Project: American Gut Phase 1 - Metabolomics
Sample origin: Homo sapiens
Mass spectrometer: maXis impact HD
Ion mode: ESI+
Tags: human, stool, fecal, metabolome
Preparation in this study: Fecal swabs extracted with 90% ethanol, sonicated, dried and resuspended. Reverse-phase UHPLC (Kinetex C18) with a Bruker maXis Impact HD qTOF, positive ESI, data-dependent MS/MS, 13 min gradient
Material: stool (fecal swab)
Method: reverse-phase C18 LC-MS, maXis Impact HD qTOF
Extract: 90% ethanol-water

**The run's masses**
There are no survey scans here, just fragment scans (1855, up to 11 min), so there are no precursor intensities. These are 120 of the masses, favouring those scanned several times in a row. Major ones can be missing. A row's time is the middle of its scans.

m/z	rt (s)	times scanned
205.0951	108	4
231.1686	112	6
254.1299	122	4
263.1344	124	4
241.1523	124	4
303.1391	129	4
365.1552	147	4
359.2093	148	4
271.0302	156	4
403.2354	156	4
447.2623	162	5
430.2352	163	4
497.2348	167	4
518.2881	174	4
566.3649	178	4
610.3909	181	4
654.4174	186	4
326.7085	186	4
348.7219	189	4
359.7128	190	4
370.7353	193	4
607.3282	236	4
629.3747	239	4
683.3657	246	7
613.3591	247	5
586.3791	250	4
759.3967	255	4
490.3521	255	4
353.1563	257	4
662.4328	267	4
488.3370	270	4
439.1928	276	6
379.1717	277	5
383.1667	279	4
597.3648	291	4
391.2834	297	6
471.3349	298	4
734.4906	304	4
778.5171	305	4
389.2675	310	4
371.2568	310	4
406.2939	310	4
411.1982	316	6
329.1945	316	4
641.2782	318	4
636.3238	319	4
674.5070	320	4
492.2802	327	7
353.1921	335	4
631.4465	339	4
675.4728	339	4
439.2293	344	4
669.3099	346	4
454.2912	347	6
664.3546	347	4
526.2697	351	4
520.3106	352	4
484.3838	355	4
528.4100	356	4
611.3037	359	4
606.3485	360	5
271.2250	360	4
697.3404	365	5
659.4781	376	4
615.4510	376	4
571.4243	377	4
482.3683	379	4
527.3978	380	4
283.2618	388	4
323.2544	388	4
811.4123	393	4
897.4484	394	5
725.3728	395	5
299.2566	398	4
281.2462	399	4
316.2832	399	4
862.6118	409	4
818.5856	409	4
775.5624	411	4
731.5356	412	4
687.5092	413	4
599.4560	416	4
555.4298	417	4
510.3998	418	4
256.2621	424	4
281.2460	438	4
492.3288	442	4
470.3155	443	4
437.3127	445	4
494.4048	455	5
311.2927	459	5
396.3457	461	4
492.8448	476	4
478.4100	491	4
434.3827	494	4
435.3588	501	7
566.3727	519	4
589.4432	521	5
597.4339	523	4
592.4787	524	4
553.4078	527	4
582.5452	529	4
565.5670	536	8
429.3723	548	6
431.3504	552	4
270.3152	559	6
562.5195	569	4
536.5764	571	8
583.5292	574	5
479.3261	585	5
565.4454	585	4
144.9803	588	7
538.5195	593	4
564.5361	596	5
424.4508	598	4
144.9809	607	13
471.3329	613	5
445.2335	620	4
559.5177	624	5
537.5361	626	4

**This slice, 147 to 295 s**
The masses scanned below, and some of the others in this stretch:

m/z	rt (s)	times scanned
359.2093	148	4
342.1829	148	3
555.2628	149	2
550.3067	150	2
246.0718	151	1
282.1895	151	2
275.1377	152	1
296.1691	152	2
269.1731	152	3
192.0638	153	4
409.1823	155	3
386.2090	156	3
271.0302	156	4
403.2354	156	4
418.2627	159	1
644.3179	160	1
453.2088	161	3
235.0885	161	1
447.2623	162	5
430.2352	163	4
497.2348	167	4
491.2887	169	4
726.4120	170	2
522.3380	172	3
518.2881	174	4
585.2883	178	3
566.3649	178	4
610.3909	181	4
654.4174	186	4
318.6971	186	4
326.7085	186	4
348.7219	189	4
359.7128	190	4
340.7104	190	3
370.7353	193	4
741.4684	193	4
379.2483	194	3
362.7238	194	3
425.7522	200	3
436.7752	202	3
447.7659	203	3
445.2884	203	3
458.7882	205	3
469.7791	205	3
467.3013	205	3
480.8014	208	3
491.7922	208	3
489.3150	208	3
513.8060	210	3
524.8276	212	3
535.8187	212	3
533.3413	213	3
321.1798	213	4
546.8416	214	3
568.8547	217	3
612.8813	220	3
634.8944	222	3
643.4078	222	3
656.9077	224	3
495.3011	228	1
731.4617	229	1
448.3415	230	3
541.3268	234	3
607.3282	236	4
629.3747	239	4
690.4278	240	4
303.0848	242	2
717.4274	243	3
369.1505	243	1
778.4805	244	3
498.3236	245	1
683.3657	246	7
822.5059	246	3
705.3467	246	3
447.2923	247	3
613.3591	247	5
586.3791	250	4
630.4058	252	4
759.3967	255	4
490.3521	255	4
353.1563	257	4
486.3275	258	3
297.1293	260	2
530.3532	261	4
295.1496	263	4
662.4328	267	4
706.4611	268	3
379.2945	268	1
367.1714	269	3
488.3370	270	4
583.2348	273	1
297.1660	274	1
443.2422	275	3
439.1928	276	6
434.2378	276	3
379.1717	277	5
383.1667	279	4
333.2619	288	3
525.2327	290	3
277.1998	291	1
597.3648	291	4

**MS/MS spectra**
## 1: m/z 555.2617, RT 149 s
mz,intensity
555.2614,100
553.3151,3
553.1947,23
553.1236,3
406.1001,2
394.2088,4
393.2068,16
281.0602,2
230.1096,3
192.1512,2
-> Ion formula probably C22H44NaO14+. This ion alone may not settle the call.

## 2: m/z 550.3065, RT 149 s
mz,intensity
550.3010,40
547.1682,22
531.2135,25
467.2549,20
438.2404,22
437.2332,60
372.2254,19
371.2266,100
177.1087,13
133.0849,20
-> Ion formula probably C22H48NO14+. A better scan would help confirm this.

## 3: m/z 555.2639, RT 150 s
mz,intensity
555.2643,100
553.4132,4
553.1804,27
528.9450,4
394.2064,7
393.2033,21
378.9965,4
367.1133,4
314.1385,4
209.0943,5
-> No annotation.

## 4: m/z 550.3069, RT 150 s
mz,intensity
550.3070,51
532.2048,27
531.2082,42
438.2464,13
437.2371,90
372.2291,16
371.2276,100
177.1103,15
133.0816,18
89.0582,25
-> Likely formula C22H44O14 ([M+NH4]+, ion C22H48NO14+). A better scan would help confirm this.
Chance of each structure for C22H44O14 [M+NH4]+: OCCOCCOCCOCCOCCOCCOCCOCCOC1OC(CO)C(O)C(O)C1O (in silico) 14%; something else 86%
Peak formulas, by exact mass: 371.2276: C16H35O9+ (loss of C6H13NO5); 437.2371: C20H37O10+; 550.3070: C22H48NO14+ precursor

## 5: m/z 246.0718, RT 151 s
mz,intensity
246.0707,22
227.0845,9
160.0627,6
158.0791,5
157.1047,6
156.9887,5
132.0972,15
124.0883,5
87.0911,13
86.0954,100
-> Candidate ion formulas, none certain: C8H12N3O6+ 0.12. Small ions: 87.0911 C4H11N2+, 86.0954 C5H12N+. Commonly read as 86.0954 (leucine or isoleucine immonium), though other structures fit.

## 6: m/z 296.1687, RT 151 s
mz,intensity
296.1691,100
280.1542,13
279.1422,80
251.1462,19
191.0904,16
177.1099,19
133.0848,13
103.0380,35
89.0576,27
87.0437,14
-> Ion formula probably C12H26NO7+. A better scan would help confirm this.
Chance of each structure for C12H22O7 [M+NH4]+: 1,4,7,10,13,16-hexaoxacyclooctadecan-2-one, O=C1COCCOCCOCCOCCOCCO1 46%; something else 54%
Peak formulas, by exact mass: 87.0437: C4H7O2+; 103.0380: C4H7O3+ (loss of C8H19NO4); 191.0904: C8H15O5+ (loss of C4H11NO2); 279.1422: C12H23O7+ (loss of NH3); 296.1691: C12H26NO7+ precursor

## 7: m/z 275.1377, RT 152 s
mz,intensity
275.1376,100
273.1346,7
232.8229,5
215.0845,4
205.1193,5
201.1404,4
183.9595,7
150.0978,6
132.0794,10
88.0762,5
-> Ion formula probably C15H19N2O3+. A better scan would help confirm this.

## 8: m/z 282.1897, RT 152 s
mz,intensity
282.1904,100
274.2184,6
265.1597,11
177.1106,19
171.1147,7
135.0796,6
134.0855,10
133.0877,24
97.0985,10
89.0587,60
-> Composition C12H28NO6+; not identified further. A better scan would help confirm this.
Peak formulas, by exact mass: 89.0587: C4H9O2+ (loss of C8H19NO4); 135.0796: C9H11O+; 282.1904: C12H28NO6+ precursor

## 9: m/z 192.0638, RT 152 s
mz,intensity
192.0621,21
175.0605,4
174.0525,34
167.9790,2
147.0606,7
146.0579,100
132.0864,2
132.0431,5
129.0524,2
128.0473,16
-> Candidate ion formulas, none certain: C8H11NNaO3+ 0.18. Neutral losses: H2O to 174.0525, CH2O2 to 146.0579, CH2O2 + H2O to 128.0473.

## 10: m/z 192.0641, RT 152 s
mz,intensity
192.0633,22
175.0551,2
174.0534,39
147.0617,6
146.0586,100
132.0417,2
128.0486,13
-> Neutral losses: H2O to 174.0534, CH2O2 to 146.0586, CH2O2 + H2O to 128.0486. Small ions: 128.0486 C9H6N+.

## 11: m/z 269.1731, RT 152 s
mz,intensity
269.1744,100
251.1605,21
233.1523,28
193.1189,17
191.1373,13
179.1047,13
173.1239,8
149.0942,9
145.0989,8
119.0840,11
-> Composition C15H25O4+; not identified further. A better scan would help confirm this.

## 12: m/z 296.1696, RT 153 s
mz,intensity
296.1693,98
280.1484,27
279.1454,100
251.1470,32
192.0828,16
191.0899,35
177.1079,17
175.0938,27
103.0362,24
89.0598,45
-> Ion formula probably C12H26NO7+. A better scan would help confirm this.

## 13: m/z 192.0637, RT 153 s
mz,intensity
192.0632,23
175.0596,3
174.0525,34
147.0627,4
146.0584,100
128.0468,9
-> Neutral losses: H2O to 174.0525, CH2O2 to 146.0584.

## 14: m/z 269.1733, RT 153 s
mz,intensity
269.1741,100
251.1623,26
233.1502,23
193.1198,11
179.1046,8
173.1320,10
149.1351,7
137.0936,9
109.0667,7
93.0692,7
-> Composition C15H25O4+; not identified further. A better scan would help confirm this.

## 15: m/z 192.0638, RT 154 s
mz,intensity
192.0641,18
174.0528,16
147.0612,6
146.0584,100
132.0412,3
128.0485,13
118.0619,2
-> Neutral losses: H2O to 174.0528, CH2O2 to 146.0584, CH2O2 + H2O to 128.0485. Small ions: 128.0485 C9H6N+.

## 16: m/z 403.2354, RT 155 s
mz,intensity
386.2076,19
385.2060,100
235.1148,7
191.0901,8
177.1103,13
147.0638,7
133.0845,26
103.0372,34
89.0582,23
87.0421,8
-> Likely magnesium adduct ion: MgC14H36N4O6Na+.

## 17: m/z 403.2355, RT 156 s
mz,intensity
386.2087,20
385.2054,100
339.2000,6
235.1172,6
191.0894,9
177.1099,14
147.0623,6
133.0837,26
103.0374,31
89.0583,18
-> Likely magnesium adduct ion: MgC14H36N4O6Na+.

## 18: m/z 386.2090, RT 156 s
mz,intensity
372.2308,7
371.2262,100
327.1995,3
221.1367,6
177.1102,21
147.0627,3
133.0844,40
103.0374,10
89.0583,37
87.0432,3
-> Likely magnesium adduct ion: MgC13H34N2O9+. A better scan would help confirm this.

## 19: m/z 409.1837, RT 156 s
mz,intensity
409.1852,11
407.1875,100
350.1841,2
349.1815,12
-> Ion formula probably C16H34KO9+. This ion alone may not settle the call. Much of the strong signal is not assigned to this ion.

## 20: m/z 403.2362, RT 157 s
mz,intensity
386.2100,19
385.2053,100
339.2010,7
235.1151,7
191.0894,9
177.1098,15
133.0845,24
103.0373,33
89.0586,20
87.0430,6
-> Likely magnesium adduct ion: MgC14H36N4O6Na+.

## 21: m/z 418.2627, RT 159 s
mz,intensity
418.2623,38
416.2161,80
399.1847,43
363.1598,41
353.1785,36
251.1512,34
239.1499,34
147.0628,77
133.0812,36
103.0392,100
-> Small ions: 103.0392 C4H7O3+.

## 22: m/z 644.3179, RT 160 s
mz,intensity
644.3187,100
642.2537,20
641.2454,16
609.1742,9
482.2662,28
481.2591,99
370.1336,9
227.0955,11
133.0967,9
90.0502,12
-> Neutral losses: C6H10O5 to 482.2662. Small ions: 133.0967 C5H13N2O2+.

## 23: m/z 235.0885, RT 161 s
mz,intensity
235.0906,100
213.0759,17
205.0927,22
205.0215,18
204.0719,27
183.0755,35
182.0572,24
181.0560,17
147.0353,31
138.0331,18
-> Neutral losses: 3 H2O to 181.0560.

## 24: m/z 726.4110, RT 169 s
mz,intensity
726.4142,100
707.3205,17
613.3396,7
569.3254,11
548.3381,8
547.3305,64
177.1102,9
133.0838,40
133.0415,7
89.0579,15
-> Ion formula probably C30H64NO18+. A better scan would help confirm this.

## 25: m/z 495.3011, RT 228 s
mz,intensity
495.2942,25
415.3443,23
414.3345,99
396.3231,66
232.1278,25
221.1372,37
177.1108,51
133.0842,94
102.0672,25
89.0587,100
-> Neutral losses: SO3 to 415.3443. Small ions: 89.0587 C4H9O2+. Commonly read as 89.0587 (polyethylene glycol unit), though other structures fit.

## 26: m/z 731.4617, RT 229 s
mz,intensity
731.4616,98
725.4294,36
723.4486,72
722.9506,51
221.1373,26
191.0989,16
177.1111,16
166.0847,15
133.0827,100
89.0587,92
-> Small ions: 89.0587 C4H9O2+. Commonly read as 89.0587 (polyethylene glycol unit), though other structures fit.

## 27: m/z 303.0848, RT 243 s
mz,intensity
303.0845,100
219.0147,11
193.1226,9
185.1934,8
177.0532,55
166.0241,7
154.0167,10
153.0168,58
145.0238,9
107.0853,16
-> Ion formula probably C16H15O6+.

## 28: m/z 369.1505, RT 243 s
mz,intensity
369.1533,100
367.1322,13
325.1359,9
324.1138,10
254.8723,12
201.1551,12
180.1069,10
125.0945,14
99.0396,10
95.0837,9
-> Ion formula probably C16H26NaO8+. A better scan would help confirm this.

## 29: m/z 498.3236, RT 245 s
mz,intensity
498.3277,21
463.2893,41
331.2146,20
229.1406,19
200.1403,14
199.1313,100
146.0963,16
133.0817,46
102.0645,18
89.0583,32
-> Ion formula probably C23H48NO10+. A better scan would help confirm this.
Peak formulas, by exact mass: 199.1313: C11H19O3+; 463.2893: C23H43O9+ (loss of H2O + NH3); 498.3277: C23H48NO10+ precursor

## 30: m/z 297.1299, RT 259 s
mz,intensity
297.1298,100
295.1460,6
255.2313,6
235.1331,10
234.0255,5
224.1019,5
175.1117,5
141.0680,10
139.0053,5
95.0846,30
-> Composition C13H22NaO6+; not identified further. A better scan would help confirm this.

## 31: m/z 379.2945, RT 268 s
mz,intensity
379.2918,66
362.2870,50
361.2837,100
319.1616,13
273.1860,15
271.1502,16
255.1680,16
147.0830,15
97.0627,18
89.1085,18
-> Neutral losses: H2O to 361.2837.

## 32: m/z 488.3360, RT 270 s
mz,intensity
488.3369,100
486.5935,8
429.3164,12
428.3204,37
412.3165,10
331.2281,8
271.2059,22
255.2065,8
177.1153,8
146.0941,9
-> Ion formula probably C29H46NO5+.

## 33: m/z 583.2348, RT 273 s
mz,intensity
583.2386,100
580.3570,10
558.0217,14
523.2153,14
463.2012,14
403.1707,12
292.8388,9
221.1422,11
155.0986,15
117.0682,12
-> Ion formula probably C26H40NaO13+. A better scan would help confirm this.

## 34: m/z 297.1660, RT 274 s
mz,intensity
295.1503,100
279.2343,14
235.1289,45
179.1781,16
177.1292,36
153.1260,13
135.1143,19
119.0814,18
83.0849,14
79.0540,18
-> Neutral losses: C6H10O5 to 135.1143. Small ions: 83.0849 C6H11+, 79.0540 C6H7+.

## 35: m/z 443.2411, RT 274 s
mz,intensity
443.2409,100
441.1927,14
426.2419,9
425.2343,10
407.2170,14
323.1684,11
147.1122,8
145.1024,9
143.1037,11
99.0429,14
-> Ion formula probably C24H36NaO6+.

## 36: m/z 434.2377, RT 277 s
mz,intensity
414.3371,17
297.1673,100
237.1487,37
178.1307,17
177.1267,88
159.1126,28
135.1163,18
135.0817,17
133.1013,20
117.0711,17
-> Composition C20H36NO9+; not identified further. A better scan would help confirm this.
Peak formulas, by exact mass: 133.1013: C10H13+; 135.1163: C10H15+; 177.1267: C12H17O+; 237.1487: C14H21O3+ (loss of C6H15NO6); 297.1673: C16H25O5+ (loss of C4H11NO4)

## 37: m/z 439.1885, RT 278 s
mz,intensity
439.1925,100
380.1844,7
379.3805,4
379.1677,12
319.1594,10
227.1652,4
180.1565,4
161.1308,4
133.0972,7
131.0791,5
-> Neutral losses: C2H4O2 to 379.1677.

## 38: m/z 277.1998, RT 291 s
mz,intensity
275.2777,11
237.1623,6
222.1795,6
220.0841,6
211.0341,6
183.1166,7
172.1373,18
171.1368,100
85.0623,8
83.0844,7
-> Ion formula probably C14H29O5+. A better scan would help confirm this.
Peak formulas, by exact mass: 83.0844: C6H11+ (loss of C8H18O5); 171.1368: C10H19O2+ (loss of C4H10O3)

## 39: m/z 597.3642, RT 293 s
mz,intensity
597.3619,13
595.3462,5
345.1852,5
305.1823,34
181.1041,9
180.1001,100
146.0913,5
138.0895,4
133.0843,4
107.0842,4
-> Tentatively Stercobilinogen, CCC1C(=O)NC(Cc2[nH]c(Cc3[nH]c(CC4NC(=O)C(C)C4CC)c(C)c3CCC(=O)O)c(CCC(=O)O)c2C)C1C (C33H48N4O6, [M+H]+). Class: Tetrapyrroles and derivatives.
Chance of each structure for C33H48N4O6 [M+H]+: Stercobilinogen, CCC1C(=O)NC(Cc2[nH]c(Cc3[nH]c(CC4NC(=O)C(C)C4CC)c(C)c3CCC(=O)O)c(CCC(=O)O)c2C)C1C 66%; something else 34%
Peak formulas, by exact mass: 146.0913: C5H12N3O2+; 180.1001: C8H12N4O+•; 305.1823: C12H25N4O5+; 345.1852: C24H25O2+; 597.3619: C33H49N4O6+ precursor

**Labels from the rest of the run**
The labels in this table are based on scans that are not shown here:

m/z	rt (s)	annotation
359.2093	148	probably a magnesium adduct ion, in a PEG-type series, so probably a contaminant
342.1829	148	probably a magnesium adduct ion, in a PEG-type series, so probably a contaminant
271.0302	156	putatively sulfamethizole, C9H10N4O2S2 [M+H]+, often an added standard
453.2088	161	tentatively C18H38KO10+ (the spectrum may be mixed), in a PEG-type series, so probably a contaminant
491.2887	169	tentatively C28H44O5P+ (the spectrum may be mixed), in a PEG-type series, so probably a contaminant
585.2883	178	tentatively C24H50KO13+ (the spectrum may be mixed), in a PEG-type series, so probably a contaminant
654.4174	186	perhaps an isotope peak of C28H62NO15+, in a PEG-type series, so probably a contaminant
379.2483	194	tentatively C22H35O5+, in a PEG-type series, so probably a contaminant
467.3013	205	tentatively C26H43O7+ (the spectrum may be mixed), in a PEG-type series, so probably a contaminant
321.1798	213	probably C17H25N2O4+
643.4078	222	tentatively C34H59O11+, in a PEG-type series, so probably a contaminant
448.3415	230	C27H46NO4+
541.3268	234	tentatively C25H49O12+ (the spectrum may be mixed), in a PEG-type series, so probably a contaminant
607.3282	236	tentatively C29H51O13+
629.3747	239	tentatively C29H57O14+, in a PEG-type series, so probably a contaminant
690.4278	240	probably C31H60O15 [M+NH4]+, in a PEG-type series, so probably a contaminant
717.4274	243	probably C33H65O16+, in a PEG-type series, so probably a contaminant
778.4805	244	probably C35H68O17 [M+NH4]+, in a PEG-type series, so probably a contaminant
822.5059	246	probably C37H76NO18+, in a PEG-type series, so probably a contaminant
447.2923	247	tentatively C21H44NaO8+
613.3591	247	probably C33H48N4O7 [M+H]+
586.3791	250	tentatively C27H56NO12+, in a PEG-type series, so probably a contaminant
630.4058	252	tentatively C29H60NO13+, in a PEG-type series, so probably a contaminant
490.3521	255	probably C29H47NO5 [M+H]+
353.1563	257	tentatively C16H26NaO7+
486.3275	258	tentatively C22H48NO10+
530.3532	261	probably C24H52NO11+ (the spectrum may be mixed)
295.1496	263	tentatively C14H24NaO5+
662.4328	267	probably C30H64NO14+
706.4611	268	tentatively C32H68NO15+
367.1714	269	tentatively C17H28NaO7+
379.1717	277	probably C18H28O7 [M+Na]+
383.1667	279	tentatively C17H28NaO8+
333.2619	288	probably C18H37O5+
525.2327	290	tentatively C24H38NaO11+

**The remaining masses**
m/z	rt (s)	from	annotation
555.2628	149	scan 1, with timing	probably [M+Na]+ of the molecule that gives 550.3067 (C22H44O14)
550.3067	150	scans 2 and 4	probably C22H44O14 [M+NH4]+
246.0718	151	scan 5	unknown
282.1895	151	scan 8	probably C12H28NO6+
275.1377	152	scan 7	tentatively C15H19N2O3+
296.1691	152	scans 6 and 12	tentatively C12H26NO7+
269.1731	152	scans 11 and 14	probably C15H25O4+
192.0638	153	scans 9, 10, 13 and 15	unknown
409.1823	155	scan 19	tentatively C16H34KO9+ (the spectrum may be mixed), in a PEG-type series, so probably a contaminant
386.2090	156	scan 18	probably a magnesium adduct ion, in a PEG-type series, so probably a contaminant
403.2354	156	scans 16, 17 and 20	probably a magnesium adduct ion, in a PEG-type series, so probably a contaminant
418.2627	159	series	probably a PEG-type polymer or detergent, in a series with steps of C2H4O
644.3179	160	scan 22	unknown
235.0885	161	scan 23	unknown
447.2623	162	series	probably a PEG-type polymer or detergent, in a series with steps of C2H4O
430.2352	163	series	probably a PEG-type polymer or detergent, in a series with steps of C2H4O
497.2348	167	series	probably a PEG-type polymer or detergent, in a series with steps of C2H4O
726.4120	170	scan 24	tentatively C30H64NO18+
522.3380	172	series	probably a PEG-type polymer or detergent, in a series with steps of C2H4O
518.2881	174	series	probably a PEG-type polymer or detergent, in a series with steps of C2H4O
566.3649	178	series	probably a PEG-type polymer or detergent, in a series with steps of C2H4O
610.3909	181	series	probably a PEG-type polymer or detergent, in a series with steps of C2H4O
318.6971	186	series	probably a PEG-type polymer or detergent, in a series with steps of C2H4O
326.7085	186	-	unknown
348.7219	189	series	probably a PEG-type polymer or detergent, in a series with steps of C2H4O
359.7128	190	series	probably a PEG-type polymer or detergent, in a series with steps of C2H4O
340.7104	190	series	probably a PEG-type polymer or detergent, in a series with steps of C2H4O
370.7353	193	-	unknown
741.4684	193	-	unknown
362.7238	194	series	probably a PEG-type polymer or detergent, in a series with steps of C2H4O
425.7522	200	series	probably a PEG-type polymer or detergent, in a series with steps of C2H4O
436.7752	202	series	probably a PEG-type polymer or detergent, in a series with steps of C2H4O
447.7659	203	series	probably a PEG-type polymer or detergent, in a series with steps of C2H4O
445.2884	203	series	probably a PEG-type polymer or detergent, in a series with steps of C2H4O
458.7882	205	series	probably a PEG-type polymer or detergent, in a series with steps of C2H4O
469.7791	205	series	probably a PEG-type polymer or detergent, in a series with steps of C2H4O
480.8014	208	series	probably a PEG-type polymer or detergent, in a series with steps of C2H4O
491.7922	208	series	probably a PEG-type polymer or detergent, in a series with steps of C2H4O
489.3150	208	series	probably a PEG-type polymer or detergent, in a series with steps of C2H4O
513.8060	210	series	probably a PEG-type polymer or detergent, in a series with steps of C2H4O
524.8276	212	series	probably a PEG-type polymer or detergent, in a series with steps of C2H4O
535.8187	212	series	probably a PEG-type polymer or detergent, in a series with steps of C2H4O
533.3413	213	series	probably a PEG-type polymer or detergent, in a series with steps of C2H4O
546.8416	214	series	probably a PEG-type polymer or detergent, in a series with steps of C2H4O
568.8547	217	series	probably a PEG-type polymer or detergent, in a series with steps of C2H4O
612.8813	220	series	probably a PEG-type polymer or detergent, in a series with steps of C2H4O
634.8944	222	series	probably a PEG-type polymer or detergent, in a series with steps of C2H4O
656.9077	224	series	probably a PEG-type polymer or detergent, in a series with steps of C2H4O
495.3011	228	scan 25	unknown
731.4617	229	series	probably a PEG-type polymer or detergent, in a series with steps of C2H4O
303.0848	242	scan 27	tentatively C16H15O6+
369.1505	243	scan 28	tentatively C16H26NaO8+
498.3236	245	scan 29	tentatively C23H48NO10+, in a PEG-type series, so probably a contaminant
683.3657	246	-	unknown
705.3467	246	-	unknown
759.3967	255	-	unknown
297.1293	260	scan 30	probably C13H22NaO6+
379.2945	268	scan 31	unknown
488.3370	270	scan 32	tentatively C29H46NO5+
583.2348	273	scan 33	tentatively C26H40NaO13+
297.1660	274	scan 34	unknown
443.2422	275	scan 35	tentatively C24H36NaO6+
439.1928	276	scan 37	unknown
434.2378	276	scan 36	probably C20H36NO9+
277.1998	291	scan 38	tentatively C14H29O5+
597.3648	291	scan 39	tentatively Stercobilinogen, C33H48N4O6 [M+H]+

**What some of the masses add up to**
- At 150 s, 2 masses probably come from one molecule, C22H44O14: 550.3067 [M+NH4]+ and 555.2628 [M+Na]+.